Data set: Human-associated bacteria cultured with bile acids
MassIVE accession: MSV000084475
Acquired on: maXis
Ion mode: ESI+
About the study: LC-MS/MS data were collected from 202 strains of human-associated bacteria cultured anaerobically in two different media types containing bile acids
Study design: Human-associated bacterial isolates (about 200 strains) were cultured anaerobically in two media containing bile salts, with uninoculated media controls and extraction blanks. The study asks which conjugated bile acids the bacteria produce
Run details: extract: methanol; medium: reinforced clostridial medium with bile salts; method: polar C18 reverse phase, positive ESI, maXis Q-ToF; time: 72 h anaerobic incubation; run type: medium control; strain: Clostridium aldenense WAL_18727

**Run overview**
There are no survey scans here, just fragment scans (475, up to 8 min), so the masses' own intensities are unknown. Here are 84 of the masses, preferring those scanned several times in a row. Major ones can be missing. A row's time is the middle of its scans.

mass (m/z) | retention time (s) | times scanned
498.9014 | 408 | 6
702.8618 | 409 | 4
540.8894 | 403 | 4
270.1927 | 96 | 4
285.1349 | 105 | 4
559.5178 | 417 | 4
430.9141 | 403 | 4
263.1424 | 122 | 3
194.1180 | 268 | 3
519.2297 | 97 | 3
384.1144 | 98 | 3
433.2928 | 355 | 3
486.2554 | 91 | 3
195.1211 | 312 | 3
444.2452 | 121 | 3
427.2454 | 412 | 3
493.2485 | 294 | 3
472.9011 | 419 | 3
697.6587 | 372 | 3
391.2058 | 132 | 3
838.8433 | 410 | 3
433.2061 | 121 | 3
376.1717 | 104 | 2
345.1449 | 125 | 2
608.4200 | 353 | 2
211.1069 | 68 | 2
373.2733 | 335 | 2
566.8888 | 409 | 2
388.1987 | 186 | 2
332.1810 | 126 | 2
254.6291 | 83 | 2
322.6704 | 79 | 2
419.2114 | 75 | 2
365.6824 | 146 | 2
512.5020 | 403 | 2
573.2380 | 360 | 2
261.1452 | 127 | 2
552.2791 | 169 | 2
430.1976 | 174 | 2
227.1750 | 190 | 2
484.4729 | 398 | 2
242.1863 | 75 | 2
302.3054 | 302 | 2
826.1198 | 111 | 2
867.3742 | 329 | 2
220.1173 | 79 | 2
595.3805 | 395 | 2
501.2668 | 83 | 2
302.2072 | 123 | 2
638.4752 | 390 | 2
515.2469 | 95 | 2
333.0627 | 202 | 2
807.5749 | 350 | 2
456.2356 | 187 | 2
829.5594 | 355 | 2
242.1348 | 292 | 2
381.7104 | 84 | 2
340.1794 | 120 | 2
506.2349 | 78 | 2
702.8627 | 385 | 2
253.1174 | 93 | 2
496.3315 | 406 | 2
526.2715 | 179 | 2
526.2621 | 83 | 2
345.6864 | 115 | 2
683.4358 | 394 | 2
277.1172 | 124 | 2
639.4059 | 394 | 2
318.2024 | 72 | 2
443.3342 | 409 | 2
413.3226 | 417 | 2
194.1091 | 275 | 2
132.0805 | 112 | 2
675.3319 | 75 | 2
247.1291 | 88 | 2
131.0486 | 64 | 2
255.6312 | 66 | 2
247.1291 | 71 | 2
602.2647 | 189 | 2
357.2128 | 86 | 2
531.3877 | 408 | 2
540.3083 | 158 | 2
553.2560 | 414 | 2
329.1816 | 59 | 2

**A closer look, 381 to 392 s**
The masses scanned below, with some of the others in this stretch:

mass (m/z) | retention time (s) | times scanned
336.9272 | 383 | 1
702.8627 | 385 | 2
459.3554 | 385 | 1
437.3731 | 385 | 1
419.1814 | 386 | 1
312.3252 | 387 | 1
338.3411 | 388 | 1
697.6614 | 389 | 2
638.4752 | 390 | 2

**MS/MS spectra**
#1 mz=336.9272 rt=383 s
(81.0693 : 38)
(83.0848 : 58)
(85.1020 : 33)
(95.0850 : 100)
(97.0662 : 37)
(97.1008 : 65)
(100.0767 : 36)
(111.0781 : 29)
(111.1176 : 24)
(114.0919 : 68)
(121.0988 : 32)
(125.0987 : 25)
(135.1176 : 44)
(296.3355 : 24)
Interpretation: Small ions: 135.1176 C10H15+, 114.0919 C6H12NO+, 111.1176 C8H15+, 97.1008 C7H13+, 95.0850 C7H11+, 85.1020 C6H13+, 83.0848 C6H11+, 81.0693 C6H9+.

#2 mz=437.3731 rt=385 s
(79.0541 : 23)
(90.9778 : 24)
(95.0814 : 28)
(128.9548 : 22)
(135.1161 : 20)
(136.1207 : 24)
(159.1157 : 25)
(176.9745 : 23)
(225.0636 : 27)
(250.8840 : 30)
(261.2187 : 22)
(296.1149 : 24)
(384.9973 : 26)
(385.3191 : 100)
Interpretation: Small ions: 135.1161 C10H15+, 79.0541 C6H7+. Formula candidates: C26H49N2O3+ 0.17.

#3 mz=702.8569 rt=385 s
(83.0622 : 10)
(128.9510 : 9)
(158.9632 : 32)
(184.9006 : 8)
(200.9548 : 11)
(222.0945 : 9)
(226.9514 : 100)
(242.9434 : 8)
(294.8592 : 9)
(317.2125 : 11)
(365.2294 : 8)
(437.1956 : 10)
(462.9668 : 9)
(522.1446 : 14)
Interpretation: Likely salt cluster ion: C7H14O21P2Na9+. This scan alone may not settle the call.

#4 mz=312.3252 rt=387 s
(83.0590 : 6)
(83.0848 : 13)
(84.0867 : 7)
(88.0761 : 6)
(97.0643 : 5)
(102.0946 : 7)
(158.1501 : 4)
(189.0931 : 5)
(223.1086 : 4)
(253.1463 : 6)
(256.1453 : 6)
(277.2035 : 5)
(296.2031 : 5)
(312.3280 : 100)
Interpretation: Ion formula probably C20H42NO+. This scan alone may not settle the call.

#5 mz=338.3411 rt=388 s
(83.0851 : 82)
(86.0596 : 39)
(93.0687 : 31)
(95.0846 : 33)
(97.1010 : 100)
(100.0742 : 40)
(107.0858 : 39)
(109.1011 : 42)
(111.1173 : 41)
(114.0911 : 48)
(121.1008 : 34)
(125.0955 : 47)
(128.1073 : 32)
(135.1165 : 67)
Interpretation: Likely formula C22H43NO ([M+H]+, ion C22H44NO+). Likely class: Fatty Acyls.
Peak formulas, by exact mass:
  135.1165 = C10H15+
  128.1073 = C7H14NO+
  125.0955 = C8H13O+
  121.1008 = C9H13+
  114.0911 = C6H12NO+
  111.1173 = C8H15+
  109.1011 = C8H13+
  107.0858 = C8H11+
  97.1010 = C7H13+
  95.0846 = C7H11+
  86.0596 = C4H8NO+
  83.0851 = C6H11+

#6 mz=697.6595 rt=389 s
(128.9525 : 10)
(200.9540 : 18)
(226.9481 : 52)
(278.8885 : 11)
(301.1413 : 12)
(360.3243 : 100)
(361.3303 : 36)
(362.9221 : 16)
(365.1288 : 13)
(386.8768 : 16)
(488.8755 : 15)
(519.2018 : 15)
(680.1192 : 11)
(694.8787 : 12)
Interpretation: Elutes with scan 5, and together they fit one molecule, C22H43NO, as [M+H]+ there and [2M+Na]+ here. The ion is then C44H86N2NaO2+.

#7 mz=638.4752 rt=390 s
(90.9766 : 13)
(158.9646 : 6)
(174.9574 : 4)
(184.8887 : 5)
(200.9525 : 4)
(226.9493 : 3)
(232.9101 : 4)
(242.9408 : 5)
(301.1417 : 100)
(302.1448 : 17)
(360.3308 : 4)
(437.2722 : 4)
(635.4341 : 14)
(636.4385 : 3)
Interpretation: Ion formula probably C33H69NO8P+. This scan alone may not settle the call.

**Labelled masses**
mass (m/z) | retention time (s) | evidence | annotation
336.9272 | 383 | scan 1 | not assigned
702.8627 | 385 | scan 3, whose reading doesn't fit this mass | not assigned
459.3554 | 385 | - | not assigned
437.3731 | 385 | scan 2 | not assigned
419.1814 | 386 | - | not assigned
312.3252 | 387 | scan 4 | tentatively C20H42NO+
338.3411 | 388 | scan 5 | probably C22H43NO [M+H]+
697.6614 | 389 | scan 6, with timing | probably [2M+Na]+ of the molecule that gives 338.3411 (C22H43NO)
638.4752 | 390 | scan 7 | tentatively C33H69NO8P+

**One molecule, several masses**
- At 388 s, 2 masses probably come from one molecule, C22H43NO: 338.3411 [M+H]+ and 697.6614 [2M+Na]+.